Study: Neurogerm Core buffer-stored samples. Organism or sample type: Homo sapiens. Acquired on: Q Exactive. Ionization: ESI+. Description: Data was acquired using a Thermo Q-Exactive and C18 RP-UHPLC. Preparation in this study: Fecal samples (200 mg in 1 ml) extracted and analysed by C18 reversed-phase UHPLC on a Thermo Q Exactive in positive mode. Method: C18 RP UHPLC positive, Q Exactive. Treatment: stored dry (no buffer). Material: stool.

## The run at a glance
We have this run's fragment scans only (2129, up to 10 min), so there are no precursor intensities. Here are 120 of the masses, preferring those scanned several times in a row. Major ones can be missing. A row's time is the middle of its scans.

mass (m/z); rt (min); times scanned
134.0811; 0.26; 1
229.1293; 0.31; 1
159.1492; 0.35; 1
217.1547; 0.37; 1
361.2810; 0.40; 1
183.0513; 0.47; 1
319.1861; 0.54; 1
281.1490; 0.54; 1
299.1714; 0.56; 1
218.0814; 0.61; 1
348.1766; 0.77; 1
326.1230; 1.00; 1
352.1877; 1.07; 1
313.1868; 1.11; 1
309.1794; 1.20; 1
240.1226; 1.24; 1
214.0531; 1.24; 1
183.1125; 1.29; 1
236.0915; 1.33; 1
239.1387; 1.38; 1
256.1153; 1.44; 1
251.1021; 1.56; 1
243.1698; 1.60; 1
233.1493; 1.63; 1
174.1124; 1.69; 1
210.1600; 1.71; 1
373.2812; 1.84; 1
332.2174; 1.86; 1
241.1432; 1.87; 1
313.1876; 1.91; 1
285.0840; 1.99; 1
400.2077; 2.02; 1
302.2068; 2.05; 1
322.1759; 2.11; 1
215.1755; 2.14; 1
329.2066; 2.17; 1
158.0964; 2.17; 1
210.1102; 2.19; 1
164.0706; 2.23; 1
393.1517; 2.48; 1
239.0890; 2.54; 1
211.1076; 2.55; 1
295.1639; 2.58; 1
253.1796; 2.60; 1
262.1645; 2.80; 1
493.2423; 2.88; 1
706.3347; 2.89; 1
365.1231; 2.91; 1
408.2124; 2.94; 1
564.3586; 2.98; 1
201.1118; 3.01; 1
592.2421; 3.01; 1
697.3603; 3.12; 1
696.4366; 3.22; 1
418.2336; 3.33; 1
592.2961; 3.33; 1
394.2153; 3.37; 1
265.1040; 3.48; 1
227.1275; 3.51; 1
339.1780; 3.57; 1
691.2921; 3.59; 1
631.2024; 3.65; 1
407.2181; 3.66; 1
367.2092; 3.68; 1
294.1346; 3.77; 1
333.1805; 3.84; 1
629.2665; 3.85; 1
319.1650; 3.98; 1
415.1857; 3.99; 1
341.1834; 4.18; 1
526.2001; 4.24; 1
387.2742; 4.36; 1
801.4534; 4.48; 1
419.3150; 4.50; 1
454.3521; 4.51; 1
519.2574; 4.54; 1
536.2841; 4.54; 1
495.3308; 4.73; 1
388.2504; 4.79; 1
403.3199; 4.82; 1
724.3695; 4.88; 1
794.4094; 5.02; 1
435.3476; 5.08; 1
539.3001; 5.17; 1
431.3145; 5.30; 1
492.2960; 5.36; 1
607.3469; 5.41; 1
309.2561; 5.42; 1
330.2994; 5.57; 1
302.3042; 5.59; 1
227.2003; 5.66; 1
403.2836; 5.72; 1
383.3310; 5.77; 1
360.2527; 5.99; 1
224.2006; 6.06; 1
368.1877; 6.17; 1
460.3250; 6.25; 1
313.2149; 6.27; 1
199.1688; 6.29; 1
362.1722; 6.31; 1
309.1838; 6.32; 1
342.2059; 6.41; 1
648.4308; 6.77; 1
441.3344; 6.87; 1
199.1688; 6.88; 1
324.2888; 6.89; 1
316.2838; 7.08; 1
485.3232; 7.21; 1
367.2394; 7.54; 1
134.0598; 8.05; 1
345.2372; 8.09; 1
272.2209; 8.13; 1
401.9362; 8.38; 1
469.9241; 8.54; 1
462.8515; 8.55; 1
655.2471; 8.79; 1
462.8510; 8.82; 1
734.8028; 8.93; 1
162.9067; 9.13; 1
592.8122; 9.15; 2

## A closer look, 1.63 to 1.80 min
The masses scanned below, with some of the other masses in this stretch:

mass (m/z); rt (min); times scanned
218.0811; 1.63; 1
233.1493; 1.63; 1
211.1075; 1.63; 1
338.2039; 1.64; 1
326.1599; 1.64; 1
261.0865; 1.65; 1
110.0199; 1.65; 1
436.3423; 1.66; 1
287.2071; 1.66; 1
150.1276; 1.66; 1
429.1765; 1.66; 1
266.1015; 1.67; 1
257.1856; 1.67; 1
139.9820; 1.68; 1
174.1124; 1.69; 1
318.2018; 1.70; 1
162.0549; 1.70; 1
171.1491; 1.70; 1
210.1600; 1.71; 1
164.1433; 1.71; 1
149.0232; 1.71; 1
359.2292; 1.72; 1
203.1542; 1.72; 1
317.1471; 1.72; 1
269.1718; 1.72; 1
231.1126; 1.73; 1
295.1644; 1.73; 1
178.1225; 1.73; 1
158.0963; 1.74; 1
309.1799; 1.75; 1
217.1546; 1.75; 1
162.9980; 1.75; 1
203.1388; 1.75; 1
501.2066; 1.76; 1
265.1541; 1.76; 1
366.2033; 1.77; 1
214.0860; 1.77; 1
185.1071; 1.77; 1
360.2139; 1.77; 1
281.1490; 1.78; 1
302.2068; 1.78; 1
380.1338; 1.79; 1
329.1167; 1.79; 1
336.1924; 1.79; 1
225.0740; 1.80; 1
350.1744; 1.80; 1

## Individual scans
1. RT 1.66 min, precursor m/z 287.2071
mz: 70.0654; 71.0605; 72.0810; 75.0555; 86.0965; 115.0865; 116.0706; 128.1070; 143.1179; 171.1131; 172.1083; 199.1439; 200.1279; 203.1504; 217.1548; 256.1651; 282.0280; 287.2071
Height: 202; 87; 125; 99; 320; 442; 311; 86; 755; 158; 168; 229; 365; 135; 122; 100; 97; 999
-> Likely formula C13H26N4O3 ([M+H]+, ion C13H27N4O3+). Confidence 0.74.
Possible structures for C13H26N4O3 [M+H]+ (probability):
- CCCCC(=O)NC(CCCNC(=NC)NC)C(=O)O (in silico): 0.10
- not listed: 0.90
Peak formulas, by exact mass:
- m/z 70.0654 C4H8N+
- m/z 71.0605 C3H7N2+
- m/z 72.0810 C4H10N+
- m/z 75.0555 C2H7N2O+
- m/z 86.0965 C5H12N+
- m/z 115.0865 C5H11N2O+
- m/z 116.0706 C5H10NO2+
- m/z 128.1070 C7H14NO+
- m/z 143.1179 C7H15N2O+
- m/z 171.1131 C8H15N2O2+
- m/z 172.1083 C7H14N3O2+
- m/z 199.1439 C10H19N2O2+ (C3H8N2O lost)
- m/z 200.1279 C10H18NO3+ (C3H9N3 lost)
- m/z 203.1504 C8H19N4O2+ (C5H8O lost)
- m/z 217.1548 C10H21N2O3+ (C3H6N2 lost)
- m/z 256.1651 C12H22N3O3+ (CH5N lost)
- m/z 287.2071 C13H27N4O3+ precursor

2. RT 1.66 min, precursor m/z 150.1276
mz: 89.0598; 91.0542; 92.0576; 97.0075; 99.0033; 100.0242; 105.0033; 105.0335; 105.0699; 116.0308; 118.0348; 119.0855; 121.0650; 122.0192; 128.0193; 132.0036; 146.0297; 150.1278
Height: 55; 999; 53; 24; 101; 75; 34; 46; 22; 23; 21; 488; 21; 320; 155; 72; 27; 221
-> Best ion formula, uncertain: C10H16N+. The call may need more than this one scan. Confidence 0.81.
Possible structures (probability):
- Benzyltrimethylammonium, C[N+](C)(C)Cc1ccccc1 as [M]+: 0.27
- Methamphetamine, CNC(C)Cc1ccccc1 as [M+H]+: 0.04
- not listed: 0.69
Peak formulas, by exact mass:
- m/z 91.0542 C7H7+ (C3H9N lost)
- m/z 119.0855 C9H11+ (CH5N lost)
- m/z 150.1278 C10H16N+ precursor

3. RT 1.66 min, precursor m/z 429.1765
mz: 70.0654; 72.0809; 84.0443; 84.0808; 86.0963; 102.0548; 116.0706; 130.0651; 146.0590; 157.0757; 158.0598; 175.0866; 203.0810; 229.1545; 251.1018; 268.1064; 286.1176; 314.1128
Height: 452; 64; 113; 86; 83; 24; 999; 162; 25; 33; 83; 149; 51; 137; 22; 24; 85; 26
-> Best ion formula, uncertain: C21H25N4O6+. Confidence 0.69.
Peak formulas, by exact mass:
- m/z 70.0654 C4H8N+
- m/z 72.0809 C4H10N+
- m/z 84.0443 C4H6NO+
- m/z 84.0808 C5H10N+
- m/z 86.0963 C5H12N+
- m/z 116.0706 C5H10NO2+
- m/z 130.0651 C9H8N+
- m/z 158.0598 C10H8NO+
- m/z 175.0866 C10H11N2O+
- m/z 203.0810 C11H11N2O2+
- m/z 286.1176 C15H16N3O3+

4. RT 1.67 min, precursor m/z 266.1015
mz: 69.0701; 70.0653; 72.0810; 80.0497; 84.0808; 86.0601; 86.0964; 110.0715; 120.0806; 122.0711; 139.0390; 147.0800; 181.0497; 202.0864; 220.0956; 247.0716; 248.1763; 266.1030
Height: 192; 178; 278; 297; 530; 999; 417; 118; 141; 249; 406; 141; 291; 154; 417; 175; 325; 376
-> Likely formula C13H15NO5 ([M+H]+, ion C13H16NO5+). Confidence 0.70.
Possible structures for C13H15NO5 [M+H]+ (probability):
- O=C(NC(Cc1ccc(O)c(O)c1)C(=O)O)C1CC1: 0.16
- 2-(but-2-enoylamino)-3-(3,4-dihydroxyphenyl)propanoic acid, CC=CC(=O)NC(Cc1ccc(O)c(O)c1)C(=O)O (in silico): 0.04
- O=C(O)C(Cc1ccc(O)c(O)c1)N1CCCC1=O: 0.04
- C=C(C)C(=O)NC(Cc1ccc(O)c(O)c1)C(=O)O: 0.04
- C=CC(=O)N(C)C(Cc1ccc(O)c(O)c1)C(=O)O: 0.04
- not listed: 0.68
Peak formulas, by exact mass:
- m/z 69.0701 C5H9+
- m/z 70.0653 C4H8N+
- m/z 72.0810 C4H10N+
- m/z 80.0497 C5H6N+
- m/z 84.0808 C5H10N+
- m/z 86.0601 C4H8NO+
- m/z 86.0964 C5H12N+
- m/z 120.0806 C8H10N+
- m/z 139.0390 C7H7O3+
- m/z 147.0800 C10H11O+
- m/z 181.0497 C9H9O4+ (C4H7NO lost)
- m/z 202.0864 C12H12NO2+ (CH2O2 + H2O lost)
- m/z 220.0956 C12H14NO3+ (CH2O2 lost)
- m/z 266.1030 C13H16NO5+ precursor

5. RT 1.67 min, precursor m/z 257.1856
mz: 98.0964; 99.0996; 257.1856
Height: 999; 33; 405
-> Likely formula C13H24N2O3 ([M+H]+, ion C13H25N2O3+). Confidence 0.98.
Peak formulas, by exact mass:
- m/z 98.0964 C6H12N+
- m/z 257.1856 C13H25N2O3+ precursor

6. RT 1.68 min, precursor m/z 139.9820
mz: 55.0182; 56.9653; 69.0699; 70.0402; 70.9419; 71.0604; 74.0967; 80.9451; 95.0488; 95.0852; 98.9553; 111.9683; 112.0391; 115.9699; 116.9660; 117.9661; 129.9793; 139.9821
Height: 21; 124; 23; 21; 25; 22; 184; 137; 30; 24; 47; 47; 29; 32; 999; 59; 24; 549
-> Reads as inorganic or metal-containing ion. A better scan would help confirm this. Confidence 0.78.

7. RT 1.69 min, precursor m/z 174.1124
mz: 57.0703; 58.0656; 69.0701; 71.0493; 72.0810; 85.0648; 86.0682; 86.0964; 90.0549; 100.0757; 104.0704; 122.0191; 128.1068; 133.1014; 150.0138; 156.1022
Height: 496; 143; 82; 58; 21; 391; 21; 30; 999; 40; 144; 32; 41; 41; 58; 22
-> Likely formula C8H15NO3 ([M+H]+, ion C8H16NO3+). Confidence 0.93.
Possible structures for C8H15NO3 [M+H]+ (probability):
- isovalerylalanine, CC(C)CC(=O)NC(C)C(=O)O: 0.12
- 2-(pentanoylamino)propanoic acid, CCCCC(=O)NC(C)C(=O)O (in silico): 0.03
- not listed: 0.85
Peak formulas, by exact mass:
- m/z 57.0703 C4H9+
- m/z 58.0656 C3H8N+
- m/z 69.0701 C5H9+
- m/z 71.0493 C4H7O+
- m/z 85.0648 C5H9O+ (C3H7NO2 lost)
- m/z 90.0549 C3H8NO2+ (C5H8O lost)
- m/z 104.0704 C4H10NO2+ (C4H6O lost)
- m/z 128.1068 C7H14NO+ (CH2O2 lost)

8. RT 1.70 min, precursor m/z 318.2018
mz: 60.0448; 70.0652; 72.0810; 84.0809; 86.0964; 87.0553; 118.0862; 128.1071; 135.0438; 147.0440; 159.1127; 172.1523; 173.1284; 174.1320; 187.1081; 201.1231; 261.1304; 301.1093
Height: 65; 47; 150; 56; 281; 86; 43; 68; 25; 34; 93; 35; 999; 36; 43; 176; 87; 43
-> Likely formula C14H27N3O5 ([M+H]+, ion C14H28N3O5+). Confidence 0.98.
Possible structures for C14H27N3O5 [M+H]+ (probability):
- Ser-Ile-Val, CCC(C)C(NC(=O)C(N)CO)C(=O)NC(C(=O)O)C(C)C: 0.35
- Ser-Leu-Val, CC(C)CC(NC(=O)C(N)CO)C(=O)NC(C(=O)O)C(C)C: 0.11
- not listed: 0.54
Peak formulas, by exact mass:
- m/z 60.0448 C2H6NO+
- m/z 70.0652 C4H8N+
- m/z 72.0810 C4H10N+
- m/z 84.0809 C5H10N+
- m/z 86.0964 C5H12N+
- m/z 87.0553 C3H7N2O+
- m/z 118.0862 C5H12NO2+
- m/z 128.1071 C7H14NO+
- m/z 159.1127 C7H15N2O2+
- m/z 173.1284 C8H17N2O2+
- m/z 187.1081 C8H15N2O3+
- m/z 201.1231 C9H17N2O3+

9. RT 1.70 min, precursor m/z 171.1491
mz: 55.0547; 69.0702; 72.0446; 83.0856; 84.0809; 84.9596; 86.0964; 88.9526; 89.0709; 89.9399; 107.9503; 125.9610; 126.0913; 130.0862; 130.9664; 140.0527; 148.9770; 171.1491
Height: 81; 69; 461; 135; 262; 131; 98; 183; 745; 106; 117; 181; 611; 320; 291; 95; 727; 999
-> [M+H]+ of C9H18N2O; a weak lead is 3-Cyclohexyl-1,1-dimethylurea, CN(C)C(=O)NC1CCCCC1 or something close to it. A better scan would help confirm this. Confidence 0.54.
Possible structures for C9H18N2O [M+H]+ (probability):
- 3-Cyclohexyl-1,1-dimethylurea, CN(C)C(=O)NC1CCCCC1: 0.40
- not listed: 0.60
Peak formulas, by exact mass:
- m/z 55.0547 C4H7+
- m/z 69.0702 C5H9+
- m/z 72.0446 C3H6NO+ (C6H13N lost)
- m/z 83.0856 C6H11+ (C3H8N2O lost)
- m/z 84.0809 C5H10N+ (C4H9NO lost)
- m/z 86.0964 C5H12N+ (C4H7NO lost)
- m/z 89.0709 C3H9N2O+ (C6H10 lost)
- m/z 126.0913 C7H12NO+ (C2H7N lost)
- m/z 171.1491 C9H19N2O+ precursor

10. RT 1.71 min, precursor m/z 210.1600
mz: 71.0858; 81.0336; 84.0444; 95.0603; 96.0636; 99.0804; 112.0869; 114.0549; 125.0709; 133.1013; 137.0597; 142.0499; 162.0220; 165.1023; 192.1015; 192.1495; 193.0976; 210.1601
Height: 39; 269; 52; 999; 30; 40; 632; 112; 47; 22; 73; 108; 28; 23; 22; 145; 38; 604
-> Likely formula C11H19N3O ([M+H]+, ion C11H20N3O+). Confidence 0.95. Class: Fatty Acyls.
Peak formulas, by exact mass:
- m/z 81.0336 C5H5O+
- m/z 84.0444 C4H6NO+
- m/z 95.0603 C5H7N2+
- m/z 112.0869 C5H10N3+ (C6H10O lost)
- m/z 125.0709 C6H9N2O+ (C5H11N lost)
- m/z 192.1495 C11H18N3+ (H2O lost)
- m/z 210.1601 C11H20N3O+ precursor

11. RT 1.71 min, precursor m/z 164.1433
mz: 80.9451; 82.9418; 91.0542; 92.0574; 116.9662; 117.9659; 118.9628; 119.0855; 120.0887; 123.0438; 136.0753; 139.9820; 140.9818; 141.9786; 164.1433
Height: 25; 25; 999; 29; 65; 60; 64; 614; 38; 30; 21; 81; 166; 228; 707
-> Best ion formula, uncertain: C11H18N+. The call may need more than this one scan. Confidence 0.83.
Peak formulas, by exact mass:
- m/z 91.0542 C7H7+ (C4H11N lost)
- m/z 119.0855 C9H11+ (C2H7N lost)
- m/z 164.1433 C11H18N+ precursor

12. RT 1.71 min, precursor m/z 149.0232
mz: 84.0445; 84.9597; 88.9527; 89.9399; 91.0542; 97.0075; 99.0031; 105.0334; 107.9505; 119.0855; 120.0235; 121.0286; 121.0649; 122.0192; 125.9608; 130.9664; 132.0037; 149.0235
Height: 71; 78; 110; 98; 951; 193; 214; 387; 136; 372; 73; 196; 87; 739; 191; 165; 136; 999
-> Best ion formula, uncertain: C8H5O3+. May be an in-source fragment. Some main peaks are unassigned, so the spectrum may be mixed.

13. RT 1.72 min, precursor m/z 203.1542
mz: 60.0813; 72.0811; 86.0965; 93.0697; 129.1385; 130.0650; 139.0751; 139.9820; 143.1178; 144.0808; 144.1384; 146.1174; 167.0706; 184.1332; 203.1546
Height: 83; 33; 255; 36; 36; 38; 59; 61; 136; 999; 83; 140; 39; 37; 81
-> Ion formula C13H19N2+; adduct and structure open. Confidence 0.96.
Possible structures for C13H19N2 [M]+ (probability):
- N,N,N-trimethyltryptamine, C[N+](C)(C)CCc1c[nH]c2ccccc12: 0.29
- not listed: 0.71
Peak formulas, by exact mass:
- m/z 60.0813 C3H10N+
- m/z 86.0965 C5H12N+
- m/z 144.0808 C10H10N+ (C3H9N lost)
- m/z 203.1546 C13H19N2+ precursor

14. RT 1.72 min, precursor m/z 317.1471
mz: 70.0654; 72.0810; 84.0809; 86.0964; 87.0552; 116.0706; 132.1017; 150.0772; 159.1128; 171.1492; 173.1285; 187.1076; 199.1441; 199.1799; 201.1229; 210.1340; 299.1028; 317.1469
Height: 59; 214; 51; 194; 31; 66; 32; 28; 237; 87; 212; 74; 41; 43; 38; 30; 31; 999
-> Likely formula C15H22N2O4 ([M+Na]+, ion C15H22N2NaO4+). Confidence 0.92. Class: Phenols. This ion alone may not settle the call.
Peak formulas, by exact mass:
- m/z 70.0654 C4H8N+
- m/z 72.0810 C4H10N+
- m/z 84.0809 C5H10N+
- m/z 86.0964 C5H12N+
- m/z 87.0552 C3H7N2O+
- m/z 116.0706 C5H10NO2+
- m/z 132.1017 C6H14NO2+
- m/z 159.1128 C7H15N2O2+
- m/z 171.1492 C9H19N2O+
- m/z 173.1285 C8H17N2O2+
- m/z 187.1076 C8H15N2O3+
- m/z 199.1441 C10H19N2O2+
- m/z 201.1229 C9H17N2O3+
- m/z 317.1469 C15H22N2NaO4+ precursor

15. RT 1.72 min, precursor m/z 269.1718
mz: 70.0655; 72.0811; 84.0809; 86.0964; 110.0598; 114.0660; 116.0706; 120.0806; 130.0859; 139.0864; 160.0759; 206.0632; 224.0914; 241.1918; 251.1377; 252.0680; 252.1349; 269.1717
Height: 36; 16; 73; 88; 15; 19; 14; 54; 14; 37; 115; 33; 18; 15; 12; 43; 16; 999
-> Small ions: 120.0806 C8H10N+, 114.0660 C4H8N3O+, 86.0964 C5H12N+, 72.0811 C4H10N+. Tentative formulas, best first: C11H21N6O2+ 0.10.

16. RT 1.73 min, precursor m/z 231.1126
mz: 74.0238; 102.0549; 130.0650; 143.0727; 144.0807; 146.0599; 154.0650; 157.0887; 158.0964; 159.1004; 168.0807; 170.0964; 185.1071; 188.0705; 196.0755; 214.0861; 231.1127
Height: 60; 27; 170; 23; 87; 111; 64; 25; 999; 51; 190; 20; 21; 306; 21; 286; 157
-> Level 2: Tetrahydroharman-3-carboxylic acid | C13H14N2O2 | [M+H]+ | CC1NC(C(=O)O)Cc2c1[nH]c1ccccc21.
Peak formulas, by exact mass:
- m/z 74.0238 C2H4NO2+
- m/z 102.0549 C4H8NO2+
- m/z 130.0650 C9H8N+ indolylmethyl (quinolinium)
- m/z 144.0807 C10H10N+ (C3H5NO2 lost)
- m/z 146.0599 C9H8NO+ (C4H7NO lost)
- m/z 154.0650 C11H8N+ (C2H7NO2 lost)
- m/z 158.0964 C11H12N+ (C2H3NO2 lost)
- m/z 168.0807 C12H10N+ (CH5NO2 lost)
- m/z 170.0964 C12H12N+ (CH3NO2 lost)
- m/z 185.1071 C12H13N2+ (CH2O2 lost)
- m/z 188.0705 C11H10NO2+ (C2H5N lost)
- m/z 196.0755 C13H10NO+ (H2O + NH3 lost)
- m/z 214.0861 C13H12NO2+ (NH3 lost)
- m/z 231.1127 C13H15N2O2+ precursor

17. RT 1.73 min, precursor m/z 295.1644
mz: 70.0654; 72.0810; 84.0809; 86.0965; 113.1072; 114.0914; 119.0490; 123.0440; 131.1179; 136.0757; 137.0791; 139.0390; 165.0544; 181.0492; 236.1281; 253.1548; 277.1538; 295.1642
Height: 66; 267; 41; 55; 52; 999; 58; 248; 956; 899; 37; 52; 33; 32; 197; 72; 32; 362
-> Comes out with scan 14, and the two masses fit one molecule, C15H22N2O4, as [M+Na]+ there and [M+H]+ here. The ion is then C15H23N2O4+.
Possible structures for C15H22N2O4 [M+H]+ (probability):
- CC(=O)NCCCCNC(=O)CCc1ccc(O)c(O)c1 (in silico): 0.22
- not listed: 0.78
Peak formulas, by exact mass:
- m/z 70.0654 C4H8N+
- m/z 72.0810 C4H10N+
- m/z 84.0809 C5H10N+
- m/z 86.0965 C5H12N+
- m/z 113.1072 C6H13N2+
- m/z 114.0914 C6H12NO+
- m/z 119.0490 C8H7O+
- m/z 123.0440 C7H7O2+
- m/z 131.1179 C6H15N2O+
- m/z 136.0757 C8H10NO+
- m/z 139.0390 C7H7O3+
- m/z 236.1281 C13H18NO3+ (C2H5NO lost)
- m/z 253.1548 C13H21N2O3+ (C2H2O lost)
- m/z 295.1642 C15H23N2O4+ precursor

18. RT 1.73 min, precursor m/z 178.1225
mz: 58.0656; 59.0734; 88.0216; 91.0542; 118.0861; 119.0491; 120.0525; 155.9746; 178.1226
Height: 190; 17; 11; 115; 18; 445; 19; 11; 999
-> Ion formula C11H16NO+; adduct and structure open. Confidence 1.00.
Possible structures for C11H16NO [M]+ (probability):
- (3-formylphenyl)methyl-trimethylazanium, C[N+](C)(C)Cc1cccc(C=O)c1: 0.34
- (2-formylphenyl)methyl-trimethylazanium, C[N+](C)(C)Cc1ccccc1C=O: 0.27
- trimethyl(phenacyl)azanium, C[N+](C)(C)CC(=O)c1ccccc1: 0.16
- (4-formylphenyl)methyl-trimethylazanium, C[N+](C)(C)Cc1ccc(C=O)cc1: 0.04
- not listed: 0.19
Peak formulas, by exact mass:
- m/z 58.0656 C3H8N+
- m/z 91.0542 C7H7+ (C4H9NO lost)
- m/z 119.0491 C8H7O+ (C3H9N lost)
- m/z 178.1226 C11H16NO+ precursor

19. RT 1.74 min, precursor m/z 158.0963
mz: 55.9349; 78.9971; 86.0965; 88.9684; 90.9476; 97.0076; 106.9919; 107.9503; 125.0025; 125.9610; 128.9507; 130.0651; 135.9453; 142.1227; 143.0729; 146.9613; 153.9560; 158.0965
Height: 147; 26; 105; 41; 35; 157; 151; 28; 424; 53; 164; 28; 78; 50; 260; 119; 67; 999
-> Ion formula C11H12N+; adduct and structure open. May be an in-source fragment.

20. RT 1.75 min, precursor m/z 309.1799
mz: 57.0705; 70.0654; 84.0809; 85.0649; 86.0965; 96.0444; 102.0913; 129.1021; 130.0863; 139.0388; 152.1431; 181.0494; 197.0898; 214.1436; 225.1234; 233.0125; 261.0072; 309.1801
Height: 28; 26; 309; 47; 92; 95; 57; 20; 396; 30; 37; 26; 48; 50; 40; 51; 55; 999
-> Best ion formula, uncertain: C16H25N2O4+. Confidence 0.64.
Peak formulas, by exact mass:
- m/z 57.0705 C4H9+
- m/z 70.0654 C4H8N+
- m/z 84.0809 C5H10N+
- m/z 85.0649 C5H9O+
- m/z 86.0965 C5H12N+
- m/z 96.0444 C5H6NO+
- m/z 102.0913 C5H12NO+
- m/z 129.1021 C6H13N2O+
- m/z 130.0863 C6H12NO2+
- m/z 139.0388 C7H7O3+
- m/z 152.1431 C10H18N+
- m/z 181.0494 C9H9O4+
- m/z 214.1436 C11H20NO3+ (C5H5NO lost)
- m/z 225.1234 C11H17N2O3+ (C5H8O lost)
- m/z 309.1801 C16H25N2O4+ precursor

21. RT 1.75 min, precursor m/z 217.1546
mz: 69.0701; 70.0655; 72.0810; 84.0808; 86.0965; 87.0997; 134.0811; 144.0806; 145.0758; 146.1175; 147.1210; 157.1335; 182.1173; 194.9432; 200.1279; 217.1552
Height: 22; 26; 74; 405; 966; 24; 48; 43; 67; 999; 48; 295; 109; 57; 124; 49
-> Likely formula C10H20N2O3 ([M+H]+, ion C10H21N2O3+). Confidence 0.98.
Possible structures for C10H20N2O3 [M+H]+ (probability):
- COC(=O)C(CC(C)C)NC(=O)C(C)N (in silico): 0.07
- CCC(C)C(NC(=O)C(C)N)C(=O)OC (in silico): 0.03
- not listed: 0.90
Peak formulas, by exact mass:
- m/z 72.0810 C4H10N+
- m/z 84.0808 C5H10N+
- m/z 86.0965 C5H12N+
- m/z 134.0811 C5H12NO3+ (C5H9N lost)
- m/z 146.1175 C7H16NO2+ (C3H5NO lost)
- m/z 157.1335 C8H17N2O+ (C2H4O2 lost)
- m/z 182.1173 C10H16NO2+ (H2O + NH3 lost)
- m/z 200.1279 C10H18NO3+ (NH3 lost)
- m/z 217.1552 C10H21N2O3+ precursor

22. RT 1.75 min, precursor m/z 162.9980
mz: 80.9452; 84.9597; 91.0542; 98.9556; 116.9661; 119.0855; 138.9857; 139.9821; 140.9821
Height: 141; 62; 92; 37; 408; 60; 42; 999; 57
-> Reads as inorganic or metal-containing ion. Confidence 0.80.

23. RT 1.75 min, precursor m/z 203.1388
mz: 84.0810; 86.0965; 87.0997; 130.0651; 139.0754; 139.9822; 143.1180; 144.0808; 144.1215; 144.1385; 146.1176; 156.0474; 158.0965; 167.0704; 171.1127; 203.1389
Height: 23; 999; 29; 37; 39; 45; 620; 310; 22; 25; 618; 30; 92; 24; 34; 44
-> [M+H]+ of C9H18N2O3; a weak lead is methyl (2S)-2-[(2-aminoacetyl)amino]-4-methylpentanoate, COC(=O)C(CC(C)C)NC(=O)CN or something close to it. Confidence 0.64.
Peak formulas, by exact mass:
- m/z 86.0965 C5H12N+
- m/z 143.1180 C7H15N2O+ (C2H4O2 lost)
- m/z 146.1176 C7H16NO2+ (C2H3NO lost)
- m/z 203.1389 C9H19N2O3+ precursor

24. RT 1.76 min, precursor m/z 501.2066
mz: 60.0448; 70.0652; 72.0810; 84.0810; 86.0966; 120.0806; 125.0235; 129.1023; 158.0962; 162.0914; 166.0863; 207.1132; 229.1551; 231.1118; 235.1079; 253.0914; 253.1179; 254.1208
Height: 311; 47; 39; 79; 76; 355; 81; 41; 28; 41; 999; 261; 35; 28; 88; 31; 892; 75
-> Small ions: 125.0235 C6H5O3+, 120.0806 C8H10N+, 86.0966 C5H12N+, 84.0810 C5H10N+, 60.0448 C2H6NO+. Tentative formulas, best first: C22H33N2O11+ 0.46.

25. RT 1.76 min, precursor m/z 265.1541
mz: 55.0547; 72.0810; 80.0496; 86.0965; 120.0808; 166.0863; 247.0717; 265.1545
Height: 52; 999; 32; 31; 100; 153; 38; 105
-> Valylphenylalanine, C14H20N2O3, [M+H]+, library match (level 2). SMILES CC(C)C(N)C(=O)NC(Cc1ccccc1)C(=O)O.
Peak formulas, by exact mass:
- m/z 55.0547 C4H7+
- m/z 72.0810 C4H10N+ valine immonium
- m/z 86.0965 C5H12N+
- m/z 120.0808 C8H10N+ phenylalanine immonium
- m/z 166.0863 C9H12NO2+ (C5H9NO lost)
- m/z 265.1545 C14H21N2O3+ precursor

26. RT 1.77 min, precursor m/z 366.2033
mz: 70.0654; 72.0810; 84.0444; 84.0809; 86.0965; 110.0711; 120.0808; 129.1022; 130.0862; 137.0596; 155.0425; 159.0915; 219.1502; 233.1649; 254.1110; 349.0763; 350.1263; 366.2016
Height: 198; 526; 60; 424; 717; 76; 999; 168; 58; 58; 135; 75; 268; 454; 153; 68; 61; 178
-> [M+H]+ of C18H27N3O5; a weak lead is Ser-Leu-Phe, CC(C)CC(NC(=O)C(N)CO)C(=O)NC(Cc1ccccc1)C(=O)O or something close to it. Confidence 0.52.
Peak formulas, by exact mass:
- m/z 70.0654 C4H8N+
- m/z 72.0810 C4H10N+
- m/z 84.0444 C4H6NO+
- m/z 84.0809 C5H10N+
- m/z 86.0965 C5H12N+
- m/z 110.0711 C5H8N3+
- m/z 120.0808 C8H10N+
- m/z 129.1022 C6H13N2O+
- m/z 130.0862 C6H12NO2+
- m/z 137.0596 C8H9O2+
- m/z 159.0915 C10H11N2+
- m/z 219.1502 C13H19N2O+
- m/z 233.1649 C14H21N2O+
- m/z 366.2016 C18H28N3O5+ precursor

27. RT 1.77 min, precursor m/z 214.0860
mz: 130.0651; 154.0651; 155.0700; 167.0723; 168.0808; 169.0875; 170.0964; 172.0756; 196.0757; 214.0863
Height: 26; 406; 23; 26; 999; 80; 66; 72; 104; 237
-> Elutes with scan 16, and together they fit one molecule, C13H14N2O2, as [M+H]+ there and [M+H-NH3]+ here. That would make the ion C13H12NO2+.
Peak formulas, by exact mass:
- m/z 154.0651 C11H8N+ (C2H4O2 lost)
- m/z 168.0808 C12H10N+ (CH2O2 lost)
- m/z 170.0964 C12H12N+ (CO2 lost)
- m/z 172.0756 C11H10NO+ (C2H2O lost)
- m/z 196.0757 C13H10NO+ (H2O lost)
- m/z 214.0863 C13H12NO2+ precursor

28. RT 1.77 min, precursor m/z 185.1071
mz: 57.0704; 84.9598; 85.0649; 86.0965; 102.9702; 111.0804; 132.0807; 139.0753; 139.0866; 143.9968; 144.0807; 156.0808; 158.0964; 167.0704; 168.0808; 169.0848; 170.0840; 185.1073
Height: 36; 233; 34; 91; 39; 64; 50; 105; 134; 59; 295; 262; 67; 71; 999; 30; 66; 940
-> Ion formula C12H13N2+; adduct and structure open. May be an in-source fragment. Confidence 0.92.
Peak formulas, by exact mass:
- m/z 132.0807 C9H10N+ (C3H3N lost)
- m/z 144.0807 C10H10N+ (C2H3N lost)
- m/z 156.0808 C11H10N+ (CH3N lost)
- m/z 158.0964 C11H12N+ (HCN lost)
- m/z 168.0808 C12H10N+ (NH3 lost)
- m/z 185.1073 C12H13N2+ precursor

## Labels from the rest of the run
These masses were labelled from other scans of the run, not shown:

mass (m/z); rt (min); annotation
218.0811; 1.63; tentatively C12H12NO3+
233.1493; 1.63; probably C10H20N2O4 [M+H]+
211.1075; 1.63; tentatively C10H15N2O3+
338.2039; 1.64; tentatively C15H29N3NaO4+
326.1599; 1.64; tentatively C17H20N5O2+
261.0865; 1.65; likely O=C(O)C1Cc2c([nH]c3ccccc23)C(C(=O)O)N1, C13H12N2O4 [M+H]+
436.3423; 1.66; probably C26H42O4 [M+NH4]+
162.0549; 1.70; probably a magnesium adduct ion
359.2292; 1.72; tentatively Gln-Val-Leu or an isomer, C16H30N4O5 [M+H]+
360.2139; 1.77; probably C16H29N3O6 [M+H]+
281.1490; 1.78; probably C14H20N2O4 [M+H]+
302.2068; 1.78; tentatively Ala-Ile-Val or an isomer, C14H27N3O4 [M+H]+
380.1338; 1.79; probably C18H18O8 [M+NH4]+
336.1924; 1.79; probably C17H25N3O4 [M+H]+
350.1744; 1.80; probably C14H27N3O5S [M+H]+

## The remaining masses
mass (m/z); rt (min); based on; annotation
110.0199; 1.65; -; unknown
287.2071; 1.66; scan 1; probably C13H26N4O3 [M+H]+
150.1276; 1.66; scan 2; tentatively C10H16N+
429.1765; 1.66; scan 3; tentatively C21H25N4O6+
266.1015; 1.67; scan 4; probably C13H15NO5 [M+H]+
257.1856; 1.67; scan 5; probably C13H24N2O3 [M+H]+
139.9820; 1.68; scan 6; probably an inorganic or metal-containing ion
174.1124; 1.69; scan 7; probably C8H15NO3 [M+H]+
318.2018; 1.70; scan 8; probably C14H27N3O5 [M+H]+
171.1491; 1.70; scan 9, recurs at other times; tentatively 3-Cyclohexyl-1,1-dimethylurea or an isomer, C9H18N2O [M+H]+ (perhaps background, or a peak's tail)
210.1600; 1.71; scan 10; probably C11H19N3O [M+H]+
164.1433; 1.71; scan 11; tentatively C11H18N+
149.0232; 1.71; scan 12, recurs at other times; tentatively C8H5O3+ (the spectrum may be mixed) (perhaps background, or a peak's tail)
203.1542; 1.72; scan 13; C13H19N2+
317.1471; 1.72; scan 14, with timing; probably [M+Na]+ of the molecule that gives 295.1644 (C15H22N2O4)
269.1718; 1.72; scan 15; unknown
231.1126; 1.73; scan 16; putatively Tetrahydroharman-3-carboxylic acid, C13H14N2O2 [M+H]+
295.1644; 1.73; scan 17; probably C15H22N2O4 [M+H]+
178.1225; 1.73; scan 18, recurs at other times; C11H16NO+ (perhaps background, or a peak's tail)
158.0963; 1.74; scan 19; probably C11H12N+
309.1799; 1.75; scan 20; tentatively C16H25N2O4+
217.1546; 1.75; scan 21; probably C10H20N2O3 [M+H]+
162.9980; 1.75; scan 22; probably an inorganic or metal-containing ion
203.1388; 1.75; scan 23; tentatively methyl (2S)-2-[(2-aminoacetyl)amino]-4-methylpentanoate or an isomer, C9H18N2O3 [M+H]+
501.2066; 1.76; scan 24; unknown
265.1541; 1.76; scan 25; putatively Valylphenylalanine, C14H20N2O3 [M+H]+
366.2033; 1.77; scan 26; tentatively Ser-Leu-Phe or an isomer, C18H27N3O5 [M+H]+
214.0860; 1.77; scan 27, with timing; probably [M+H-NH3]+ of the molecule that gives 231.1126 (putatively Tetrahydroharman-3-carboxylic acid)
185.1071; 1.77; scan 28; probably C12H13N2+
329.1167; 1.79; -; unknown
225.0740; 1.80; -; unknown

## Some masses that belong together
- At 1.73 min, 2 masses probably come from one molecule, putatively Tetrahydroharman-3-carboxylic acid (C13H14N2O2): 231.1126 [M+H]+ and 214.0860 [M+H-NH3]+.
- At 1.73 min, 2 masses probably come from one molecule, C15H22N2O4: 295.1644 [M+H]+ and 317.1471 [M+Na]+.